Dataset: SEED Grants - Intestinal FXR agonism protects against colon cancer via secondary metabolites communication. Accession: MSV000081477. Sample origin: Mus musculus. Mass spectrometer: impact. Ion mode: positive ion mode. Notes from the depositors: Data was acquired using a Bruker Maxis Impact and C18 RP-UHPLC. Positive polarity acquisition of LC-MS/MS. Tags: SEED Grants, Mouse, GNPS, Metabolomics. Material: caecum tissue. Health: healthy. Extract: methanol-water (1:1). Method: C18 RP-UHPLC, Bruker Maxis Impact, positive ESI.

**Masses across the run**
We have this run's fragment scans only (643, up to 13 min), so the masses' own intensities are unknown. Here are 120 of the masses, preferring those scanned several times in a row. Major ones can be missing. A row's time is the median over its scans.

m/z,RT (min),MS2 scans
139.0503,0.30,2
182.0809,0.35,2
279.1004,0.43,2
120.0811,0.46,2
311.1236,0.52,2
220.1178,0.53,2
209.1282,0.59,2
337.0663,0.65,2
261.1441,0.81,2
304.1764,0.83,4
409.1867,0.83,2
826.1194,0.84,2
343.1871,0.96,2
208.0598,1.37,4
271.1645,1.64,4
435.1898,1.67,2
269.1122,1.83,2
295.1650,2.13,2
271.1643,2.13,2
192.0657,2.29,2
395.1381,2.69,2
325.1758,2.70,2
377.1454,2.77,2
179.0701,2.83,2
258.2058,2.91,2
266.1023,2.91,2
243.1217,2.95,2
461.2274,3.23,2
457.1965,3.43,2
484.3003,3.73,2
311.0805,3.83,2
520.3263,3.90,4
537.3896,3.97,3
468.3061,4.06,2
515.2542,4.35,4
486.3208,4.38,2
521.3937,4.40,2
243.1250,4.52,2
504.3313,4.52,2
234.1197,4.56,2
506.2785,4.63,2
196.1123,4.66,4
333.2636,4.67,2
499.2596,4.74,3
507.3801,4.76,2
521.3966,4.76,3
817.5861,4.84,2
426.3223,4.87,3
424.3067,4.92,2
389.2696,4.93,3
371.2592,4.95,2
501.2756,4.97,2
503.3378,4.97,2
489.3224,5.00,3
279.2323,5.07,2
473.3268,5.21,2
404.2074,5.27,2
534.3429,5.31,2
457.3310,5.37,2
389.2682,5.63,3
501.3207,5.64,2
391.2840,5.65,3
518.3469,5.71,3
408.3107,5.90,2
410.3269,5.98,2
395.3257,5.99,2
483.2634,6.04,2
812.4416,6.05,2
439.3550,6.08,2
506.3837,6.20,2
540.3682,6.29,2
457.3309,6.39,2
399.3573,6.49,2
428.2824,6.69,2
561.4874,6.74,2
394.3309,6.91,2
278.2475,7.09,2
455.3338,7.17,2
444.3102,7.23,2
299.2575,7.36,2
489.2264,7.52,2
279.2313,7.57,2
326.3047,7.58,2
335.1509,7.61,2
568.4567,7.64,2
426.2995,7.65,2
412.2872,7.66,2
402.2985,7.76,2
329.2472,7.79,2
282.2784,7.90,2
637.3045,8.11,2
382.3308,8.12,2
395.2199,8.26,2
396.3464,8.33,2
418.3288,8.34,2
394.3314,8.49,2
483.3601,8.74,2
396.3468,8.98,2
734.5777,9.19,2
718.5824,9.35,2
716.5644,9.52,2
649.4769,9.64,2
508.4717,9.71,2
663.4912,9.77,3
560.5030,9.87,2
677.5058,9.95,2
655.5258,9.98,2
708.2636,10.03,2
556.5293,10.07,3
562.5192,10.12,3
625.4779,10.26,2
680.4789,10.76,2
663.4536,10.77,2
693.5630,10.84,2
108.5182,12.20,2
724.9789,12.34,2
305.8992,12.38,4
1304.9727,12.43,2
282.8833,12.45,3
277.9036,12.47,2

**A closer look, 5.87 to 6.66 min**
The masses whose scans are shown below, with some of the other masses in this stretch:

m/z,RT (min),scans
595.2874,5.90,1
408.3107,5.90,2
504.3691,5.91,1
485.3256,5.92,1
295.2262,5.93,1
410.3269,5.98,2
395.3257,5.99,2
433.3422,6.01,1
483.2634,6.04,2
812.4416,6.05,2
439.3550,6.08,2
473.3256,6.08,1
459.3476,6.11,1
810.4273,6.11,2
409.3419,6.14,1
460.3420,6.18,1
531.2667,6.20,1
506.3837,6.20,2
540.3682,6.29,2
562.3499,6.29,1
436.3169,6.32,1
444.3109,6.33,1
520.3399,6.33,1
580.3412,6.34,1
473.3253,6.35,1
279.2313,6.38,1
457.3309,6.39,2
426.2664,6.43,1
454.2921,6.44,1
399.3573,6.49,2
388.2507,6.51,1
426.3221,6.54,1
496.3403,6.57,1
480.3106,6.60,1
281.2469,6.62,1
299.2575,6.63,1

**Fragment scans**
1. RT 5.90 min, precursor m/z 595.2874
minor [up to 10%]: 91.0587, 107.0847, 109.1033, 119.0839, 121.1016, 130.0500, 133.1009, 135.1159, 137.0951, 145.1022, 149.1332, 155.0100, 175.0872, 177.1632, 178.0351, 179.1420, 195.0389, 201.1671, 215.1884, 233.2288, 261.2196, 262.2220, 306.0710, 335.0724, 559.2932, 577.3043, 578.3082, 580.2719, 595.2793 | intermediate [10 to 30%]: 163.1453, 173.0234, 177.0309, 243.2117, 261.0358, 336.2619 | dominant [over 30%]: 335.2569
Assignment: A weak lead: LPI 18:3, C27H47O12P, [M+H]+.
Annotated peaks: 335.2569 C21H35O3+; 335.0724 C9H20O11P+; 261.0358 C6H14O9P+; 243.2117 C18H27+; 177.1632 C13H21+; 177.0309 C6H10O4P+; 155.0100 C3H8O5P+; 149.1332 C11H17+; 145.1022 C11H13+; 133.1009 C10H13+

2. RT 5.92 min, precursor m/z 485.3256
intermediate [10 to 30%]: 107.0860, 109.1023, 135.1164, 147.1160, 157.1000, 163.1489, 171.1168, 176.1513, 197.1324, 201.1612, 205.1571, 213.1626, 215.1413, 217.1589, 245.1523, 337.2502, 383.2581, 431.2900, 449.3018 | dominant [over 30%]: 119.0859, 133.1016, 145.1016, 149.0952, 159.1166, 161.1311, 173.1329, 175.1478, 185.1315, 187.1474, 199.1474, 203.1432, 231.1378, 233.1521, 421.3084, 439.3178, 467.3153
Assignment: Ion C30H45O5+, likely [M+H]+ of C30H44O5; structure open. Likely class: Prenol lipids.
Annotated peaks: 467.3153 C30H43O4+ (H2O lost); 421.3084 C29H41O2+ (CH2O2 + H2O lost); 383.2581 C25H35O3+; 231.1378 C15H19O2+; 217.1589 C15H21O+; 203.1432 C14H19O+; 199.1474 C15H19+; 197.1324 C15H17+; 187.1474 C14H19+; 175.1478 C13H19+; 173.1329 C13H17+; 171.1168 C13H15+; 163.1489 C12H19+; 159.1166 C12H15+; 149.0952 C10H13O+; 147.1160 C11H15+; 145.1016 C11H13+; 135.1164 C10H15+; 133.1016 C10H13+; 119.0859 C9H11+; 107.0860 C8H11+

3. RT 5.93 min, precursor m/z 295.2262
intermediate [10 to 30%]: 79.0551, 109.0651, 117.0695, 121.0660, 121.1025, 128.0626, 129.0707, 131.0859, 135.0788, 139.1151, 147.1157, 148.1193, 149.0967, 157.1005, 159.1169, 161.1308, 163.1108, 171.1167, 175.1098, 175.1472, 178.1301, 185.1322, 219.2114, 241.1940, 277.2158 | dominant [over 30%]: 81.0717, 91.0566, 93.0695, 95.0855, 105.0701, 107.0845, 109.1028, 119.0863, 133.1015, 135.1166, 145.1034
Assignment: Ion C18H31O3+, likely [M+H]+ of C18H30O3; structure open. This scan alone may not settle the call.
Annotated peaks: 277.2158 C18H29O2+ (H2O lost); 241.1940 C18H25+ (3 H2O lost); 219.2114 C16H27+ (C2H4O3 lost); 175.1472 C13H19+; 159.1169 C12H15+; 157.1005 C12H13+; 149.0967 C10H13O+; 135.1166 C10H15+; 133.1015 C10H13+; 131.0859 C10H11+; 129.0707 C10H9+; 128.0626 C10H8+•; 119.0863 C9H11+; 117.0695 C9H9+; 109.0651 C7H9O+; 105.0701 C8H9+; 95.0855 C7H11+; 93.0695 C7H9+; 79.0551 C6H7+

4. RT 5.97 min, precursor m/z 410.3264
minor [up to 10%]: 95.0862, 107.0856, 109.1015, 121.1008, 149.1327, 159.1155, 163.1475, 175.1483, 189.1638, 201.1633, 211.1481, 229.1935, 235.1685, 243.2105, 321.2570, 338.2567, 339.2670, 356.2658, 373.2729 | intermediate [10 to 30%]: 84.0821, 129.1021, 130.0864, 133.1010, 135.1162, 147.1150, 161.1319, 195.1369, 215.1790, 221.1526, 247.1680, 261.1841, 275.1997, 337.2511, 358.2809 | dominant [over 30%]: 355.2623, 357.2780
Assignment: Composition C24H44NO4+; not identified further. Likely class: Steroids and steroid derivatives.
Annotated peaks: 357.2780 C24H37O2+ (2 H2O + NH3 lost); 339.2670 C24H35O+; 321.2570 C24H33+; 235.1685 C15H23O2+; 221.1526 C14H21O2+; 215.1790 C16H23+; 211.1481 C16H19+; 201.1633 C15H21+; 189.1638 C14H21+; 175.1483 C13H19+; 163.1475 C12H19+; 161.1319 C12H17+; 149.1327 C11H17+; 135.1162 C10H15+; 133.1010 C10H13+; 121.1008 C9H13+; 109.1015 C8H13+; 107.0856 C8H11+; 95.0862 C7H11+

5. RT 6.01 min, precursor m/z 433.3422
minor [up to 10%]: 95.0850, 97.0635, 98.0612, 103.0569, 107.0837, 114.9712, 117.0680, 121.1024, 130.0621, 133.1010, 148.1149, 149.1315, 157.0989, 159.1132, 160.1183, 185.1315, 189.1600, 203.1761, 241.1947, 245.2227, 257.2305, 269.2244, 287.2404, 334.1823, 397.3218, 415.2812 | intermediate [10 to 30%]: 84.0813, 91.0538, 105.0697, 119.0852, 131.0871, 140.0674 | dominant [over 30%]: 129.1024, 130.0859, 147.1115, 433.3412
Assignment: Lipid FA 20:4 amide of lysine (C26H44N2O3, [M+H]+); chains and positions are not fixed.
Annotated peaks: 433.3412 C26H45N2O3+ precursor; 245.2227 C13H29N2O2+; 241.1947 C18H25+; 203.1761 C10H23N2O2+; 159.1132 C7H15N2O2+; 133.1010 C10H13+; 130.0859 C6H12NO2+; 129.1024 C6H13N2O+; 119.0852 C9H11+; 105.0697 C8H9+; 95.0850 C7H11+; 91.0538 C7H7+; 84.0813 C5H10N+

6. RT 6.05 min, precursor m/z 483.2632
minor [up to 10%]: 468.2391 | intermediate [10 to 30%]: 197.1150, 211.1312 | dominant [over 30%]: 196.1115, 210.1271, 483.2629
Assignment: [M+H]+ of C31H34N2O3; best candidate, uncertain: CN(C)c1ccc(-c2ccc(CN(C(=O)C3CCCCC3)c3cccc(C=CC(=O)O)c3)cc2)cc1.
Annotated peaks: 483.2629 C31H35N2O3+ precursor; 210.1271 C15H16N+; 196.1115 C14H14N+
Possible structures for C31H34N2O3 [M+H]+ (probability): CN(C)c1ccc(-c2ccc(CN(C(=O)C3CCCCC3)c3cccc(C=CC(=O)O)c3)cc2)cc1 70%; CN(C)c1ccc(-c2ccc(CC3(C(=O)Nc4cccc(C=CC(=O)O)c4)CCCCC3)cc2)cc1 4%; other 26%

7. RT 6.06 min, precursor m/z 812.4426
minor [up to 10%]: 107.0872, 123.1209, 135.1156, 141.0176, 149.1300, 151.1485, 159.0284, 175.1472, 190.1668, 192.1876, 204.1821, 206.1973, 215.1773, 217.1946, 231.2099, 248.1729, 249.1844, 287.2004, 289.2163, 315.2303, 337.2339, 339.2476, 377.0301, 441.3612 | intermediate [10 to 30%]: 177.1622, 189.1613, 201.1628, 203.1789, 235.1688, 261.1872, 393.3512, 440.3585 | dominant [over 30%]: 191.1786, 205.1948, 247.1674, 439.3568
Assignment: Ion C41H66NO15+, likely [M+NH4]+ of C41H62O15; structure open. Likely class: Prenol lipids.
Annotated peaks: 439.3568 C30H47O2+; 393.3512 C29H45+; 289.2163 C19H29O2+; 287.2004 C19H27O2+; 249.1844 C16H25O2+; 235.1688 C15H23O2+; 231.2099 C17H27+; 217.1946 C16H25+; 205.1948 C15H25+; 203.1789 C15H23+; 191.1786 C14H23+; 159.0284 C6H7O5+; 141.0176 C6H5O4+
Possible structures for C41H62O15 [M+NH4]+ (probability): Betavulgaroside IV, CC1(C)CCC2(C(=O)O)CCC3(C)C(=CCC4C5(C)CCC(OC6OC(C(=O)O)C(O)C(OC(OCC(=O)O)C(O)C(=O)O)C6O)C(C)(C)C5CCC43C)C2C1 48%; CC1C(OC2OC(C(=O)O)C(O)C(O)C2OC2OC(C(=O)O)C(O)C(O)C2O)CCC2(C)C1CCC1(C)C2CC=C2C3CC(C)(C(=O)O)CCC3(C)CCC21C 9%; other 43%

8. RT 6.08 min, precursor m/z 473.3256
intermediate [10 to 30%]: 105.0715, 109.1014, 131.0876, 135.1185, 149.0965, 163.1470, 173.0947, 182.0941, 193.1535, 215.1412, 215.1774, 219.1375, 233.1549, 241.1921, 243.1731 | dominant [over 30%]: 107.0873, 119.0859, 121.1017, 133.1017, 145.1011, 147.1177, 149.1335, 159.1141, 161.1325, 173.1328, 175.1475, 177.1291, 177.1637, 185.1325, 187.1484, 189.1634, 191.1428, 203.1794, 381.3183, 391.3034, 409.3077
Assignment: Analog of Platanic acid (CC(=O)C1CCC2(C(=O)O)CCC3(C)C(CCC4C5(C)CCC(O)C(C)(C)C5CCC43C)C12); mass difference +13.9793, +O -H2. That gives C29H44O5 ([M+H]+). Treat the relationship as a lead only.
Annotated peaks: 233.1549 C15H21O2+; 219.1375 C14H19O2+; 203.1794 C15H23+; 191.1428 C13H19O+; 189.1634 C14H21+; 187.1484 C14H19+; 185.1325 C14H17+; 177.1637 C13H21+; 175.1475 C13H19+; 173.1328 C13H17+; 161.1325 C12H17+; 149.1335 C11H17+; 149.0965 C10H13O+; 147.1177 C11H15+; 145.1011 C11H13+; 133.1017 C10H13+; 121.1017 C9H13+; 119.0859 C9H11+; 109.1014 C8H13+

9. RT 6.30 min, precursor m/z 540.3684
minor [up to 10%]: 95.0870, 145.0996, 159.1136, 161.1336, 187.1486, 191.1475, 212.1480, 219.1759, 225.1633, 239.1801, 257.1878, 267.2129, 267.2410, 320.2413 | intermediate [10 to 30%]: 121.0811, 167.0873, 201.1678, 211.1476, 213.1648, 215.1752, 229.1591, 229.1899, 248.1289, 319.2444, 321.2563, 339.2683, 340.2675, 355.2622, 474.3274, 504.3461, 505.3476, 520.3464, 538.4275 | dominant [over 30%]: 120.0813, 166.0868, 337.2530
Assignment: [M+H]+ of C33H49NO5: Phe-DCA, CC(CCC(=O)NC(Cc1ccccc1)C(=O)O)C1CCC2C3CCC4CC(O)CCC4(C)C3CC(O)C12C, or an isomer much like it. Likely class: Steroids and steroid derivatives.
Annotated peaks: 504.3461 C33H46NO3+ (2 H2O lost); 355.2622 C24H35O2+; 339.2683 C24H35O+; 337.2530 C24H33O+; 321.2563 C24H33+; 248.1289 C14H18NO3+; 239.1801 C18H23+; 229.1591 C16H21O+; 225.1633 C17H21+; 213.1648 C16H21+; 211.1476 C16H19+; 187.1486 C14H19+; 166.0868 C9H12NO2+; 120.0813 C8H10N+
Possible structures for C33H49NO5 [M+H]+ (probability): Phe-DCA, CC(CCC(=O)NC(Cc1ccccc1)C(=O)O)C1CCC2C3CCC4CC(O)CCC4(C)C3CC(O)C12C 35%; Phenylalanine conjugated chenodeoxycholic acid, CC(CCC(=O)NC(Cc1ccccc1)C(=O)O)C1CCC2C3C(O)CC4CC(O)CCC4(C)C3CCC12C 9%; other 56%

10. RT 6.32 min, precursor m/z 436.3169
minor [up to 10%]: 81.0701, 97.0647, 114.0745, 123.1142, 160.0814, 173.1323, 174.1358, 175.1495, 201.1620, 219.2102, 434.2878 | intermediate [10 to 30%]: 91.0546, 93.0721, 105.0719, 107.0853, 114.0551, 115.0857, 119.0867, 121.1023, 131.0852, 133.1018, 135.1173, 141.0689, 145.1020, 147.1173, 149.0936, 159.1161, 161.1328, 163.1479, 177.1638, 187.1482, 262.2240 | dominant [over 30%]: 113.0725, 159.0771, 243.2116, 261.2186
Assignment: Ion C24H42N3O4+, likely [M+H]+ of C24H41N3O4; structure open. Likely class: Carboxylic acids and derivatives.
Annotated peaks: 261.2186 C13H29N2O3+; 243.2116 C18H27+; 219.2102 C16H27+; 187.1482 C14H19+; 177.1638 C13H21+; 173.1323 C13H17+; 163.1479 C12H19+; 161.1328 C12H17+; 159.1161 C12H15+; 159.0771 C6H11N2O3+; 147.1173 C11H15+; 145.1020 C11H13+; 135.1173 C10H15+; 133.1018 C10H13+; 131.0852 C10H11+; 115.0857 C5H11N2O+; 114.0551 C5H8NO2+; 107.0853 C8H11+; 97.0647 C6H9O+; 91.0546 C7H7+; 81.0701 C6H9+

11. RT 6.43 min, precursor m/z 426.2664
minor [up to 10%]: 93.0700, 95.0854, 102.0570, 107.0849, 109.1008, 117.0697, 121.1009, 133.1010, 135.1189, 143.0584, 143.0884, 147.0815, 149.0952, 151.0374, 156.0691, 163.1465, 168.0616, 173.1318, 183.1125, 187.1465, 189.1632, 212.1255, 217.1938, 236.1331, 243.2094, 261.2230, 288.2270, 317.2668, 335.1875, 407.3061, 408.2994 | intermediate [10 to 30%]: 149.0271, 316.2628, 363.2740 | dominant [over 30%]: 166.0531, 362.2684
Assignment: Ion C23H40NO4S+, likely [M+H]+ of C23H39NO4S; structure open. Likely class: Carboxylic acids and derivatives.
Annotated peaks: 362.2684 C22H36NO3+ (CH4OS lost); 316.2628 C21H34NO+; 166.0531 C5H12NO3S+; 149.0271 C5H9O3S+; 121.1009 C9H13+; 107.0849 C8H11+; 95.0854 C7H11+

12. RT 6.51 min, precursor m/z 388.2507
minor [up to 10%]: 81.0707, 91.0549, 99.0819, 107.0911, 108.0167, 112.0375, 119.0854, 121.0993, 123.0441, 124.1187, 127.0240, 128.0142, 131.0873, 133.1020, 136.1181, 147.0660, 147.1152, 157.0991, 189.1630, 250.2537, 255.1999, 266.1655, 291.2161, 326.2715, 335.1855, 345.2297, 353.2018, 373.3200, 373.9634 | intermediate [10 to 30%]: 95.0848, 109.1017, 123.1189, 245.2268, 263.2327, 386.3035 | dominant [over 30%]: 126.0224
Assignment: Likely the lipid FA 18:2 amide of taurine (C20H37NO4S, [M+H]+).
Annotated peaks: 250.2537 C17H32N+; 245.2268 C18H29+; 189.1630 C14H21+; 147.0660 C6H11O4+; 133.1020 C10H13+; 126.0224 C2H8NO3S+; 123.0441 C7H7O2+; 119.0854 C9H11+; 109.1017 C8H13+; 95.0848 C7H11+; 91.0549 C7H7+; 81.0707 C6H9+

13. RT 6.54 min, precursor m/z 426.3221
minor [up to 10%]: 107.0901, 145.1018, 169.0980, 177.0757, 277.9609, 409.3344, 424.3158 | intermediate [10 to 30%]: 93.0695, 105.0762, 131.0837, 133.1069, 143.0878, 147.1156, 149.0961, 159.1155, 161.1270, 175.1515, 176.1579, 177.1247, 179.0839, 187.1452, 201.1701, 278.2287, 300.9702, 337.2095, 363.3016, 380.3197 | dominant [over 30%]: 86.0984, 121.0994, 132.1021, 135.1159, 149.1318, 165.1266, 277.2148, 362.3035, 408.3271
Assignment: Composition C24H44NO5+; not identified further.

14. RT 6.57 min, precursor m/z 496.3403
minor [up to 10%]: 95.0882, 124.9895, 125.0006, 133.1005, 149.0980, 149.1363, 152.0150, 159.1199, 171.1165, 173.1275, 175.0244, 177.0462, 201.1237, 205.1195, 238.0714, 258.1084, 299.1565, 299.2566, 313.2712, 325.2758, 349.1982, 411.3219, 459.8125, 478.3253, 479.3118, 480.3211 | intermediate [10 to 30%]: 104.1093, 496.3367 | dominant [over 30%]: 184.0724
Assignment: Composition C24H51NO7P+; not identified further. Likely class: Glycerophospholipids.
Annotated peaks: 496.3367 C24H51NO7P+ precursor; 479.3118 C24H48O7P+ (NH3 lost); 411.3219 C21H48O5P+ (C3H3NO2 lost)

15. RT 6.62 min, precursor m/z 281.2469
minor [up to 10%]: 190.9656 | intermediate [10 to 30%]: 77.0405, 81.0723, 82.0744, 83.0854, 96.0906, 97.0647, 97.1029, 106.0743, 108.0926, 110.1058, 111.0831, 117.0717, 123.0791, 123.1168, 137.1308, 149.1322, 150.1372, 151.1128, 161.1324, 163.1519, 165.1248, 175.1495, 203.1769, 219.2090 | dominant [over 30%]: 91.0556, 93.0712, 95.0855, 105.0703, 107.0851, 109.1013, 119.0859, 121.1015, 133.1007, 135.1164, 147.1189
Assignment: Composition C18H33O2+; not identified further. Likely class: Fatty Acyls.
Annotated peaks: 151.1128 C10H15O+; 149.1322 C11H17+; 135.1164 C10H15+; 133.1007 C10H13+; 123.1168 C9H15+; 121.1015 C9H13+; 119.0859 C9H11+; 109.1013 C8H13+; 107.0851 C8H11+; 105.0703 C8H9+; 97.0647 C6H9O+; 95.0855 C7H11+; 83.0854 C6H11+

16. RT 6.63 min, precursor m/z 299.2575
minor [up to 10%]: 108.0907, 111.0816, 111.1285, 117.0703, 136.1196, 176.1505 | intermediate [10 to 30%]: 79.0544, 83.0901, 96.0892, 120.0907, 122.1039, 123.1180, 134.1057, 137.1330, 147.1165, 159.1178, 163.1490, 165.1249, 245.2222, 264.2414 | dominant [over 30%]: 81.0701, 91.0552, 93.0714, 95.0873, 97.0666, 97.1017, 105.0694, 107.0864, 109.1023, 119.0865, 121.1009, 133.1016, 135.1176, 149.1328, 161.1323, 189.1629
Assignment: Composition C18H35O3+; not identified further.
Annotated peaks: 163.1490 C12H19+; 161.1323 C12H17+; 159.1178 C12H15+; 149.1328 C11H17+; 147.1165 C11H15+; 137.1330 C10H17+; 135.1176 C10H15+; 133.1016 C10H13+; 121.1009 C9H13+; 119.0865 C9H11+; 117.0703 C9H9+; 107.0864 C8H11+; 105.0694 C8H9+; 97.1017 C7H13+; 91.0552 C7H7+; 81.0701 C6H9+; 79.0544 C6H7+

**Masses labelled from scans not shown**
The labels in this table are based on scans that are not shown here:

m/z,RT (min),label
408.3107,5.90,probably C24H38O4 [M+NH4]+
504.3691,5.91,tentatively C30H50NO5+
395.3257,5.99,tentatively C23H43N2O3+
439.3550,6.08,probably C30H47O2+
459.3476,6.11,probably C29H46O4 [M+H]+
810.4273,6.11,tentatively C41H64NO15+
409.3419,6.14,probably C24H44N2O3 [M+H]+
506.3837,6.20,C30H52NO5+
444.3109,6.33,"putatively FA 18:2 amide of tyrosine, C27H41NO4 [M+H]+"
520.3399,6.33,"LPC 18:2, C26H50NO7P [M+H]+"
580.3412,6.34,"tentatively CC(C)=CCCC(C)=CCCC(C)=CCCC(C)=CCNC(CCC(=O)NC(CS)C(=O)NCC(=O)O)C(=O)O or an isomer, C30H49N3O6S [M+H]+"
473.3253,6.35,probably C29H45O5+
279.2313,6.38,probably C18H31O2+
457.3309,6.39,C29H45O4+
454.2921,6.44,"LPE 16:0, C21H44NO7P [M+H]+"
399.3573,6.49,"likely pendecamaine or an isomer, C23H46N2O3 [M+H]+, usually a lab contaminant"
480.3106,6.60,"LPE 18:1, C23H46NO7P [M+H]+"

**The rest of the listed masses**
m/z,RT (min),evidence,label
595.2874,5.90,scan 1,"tentatively LPI 18:3, C27H47O12P [M+H]+"
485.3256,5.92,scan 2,probably C30H44O5 [M+H]+
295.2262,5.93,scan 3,probably C18H30O3 [M+H]+
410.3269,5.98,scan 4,C24H44NO4+
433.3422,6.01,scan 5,"FA 20:4 amide of lysine, C26H44N2O3 [M+H]+"
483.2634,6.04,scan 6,"tentatively CN(C)c1ccc(-c2ccc(CN(C(=O)C3CCCCC3)c3cccc(C=CC(=O)O)c3)cc2)cc1, C31H34N2O3 [M+H]+"
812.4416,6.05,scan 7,probably C41H62O15 [M+NH4]+
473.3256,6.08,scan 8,probably C29H44O5 [M+H]+
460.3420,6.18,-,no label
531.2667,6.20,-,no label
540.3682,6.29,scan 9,"Phe-DCA or an isomer, C33H49NO5 [M+H]+"
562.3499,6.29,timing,probably [M+Na]+ of the molecule that gives 540.3682 (Phe-DCA or an isomer)
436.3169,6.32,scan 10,probably C24H41N3O4 [M+H]+
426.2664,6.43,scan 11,probably C23H39NO4S [M+H]+
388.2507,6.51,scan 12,"likely FA 18:2 amide of taurine, C20H37NO4S [M+H]+"
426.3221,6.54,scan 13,probably C24H44NO5+
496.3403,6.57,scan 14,C24H51NO7P+
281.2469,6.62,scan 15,C18H33O2+
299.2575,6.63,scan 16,C18H35O3+

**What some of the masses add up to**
- At 6.29 min, 2 masses probably come from one molecule, Phe-DCA or an isomer (C33H49NO5): 540.3682 [M+H]+ and 562.3499 [M+Na]+.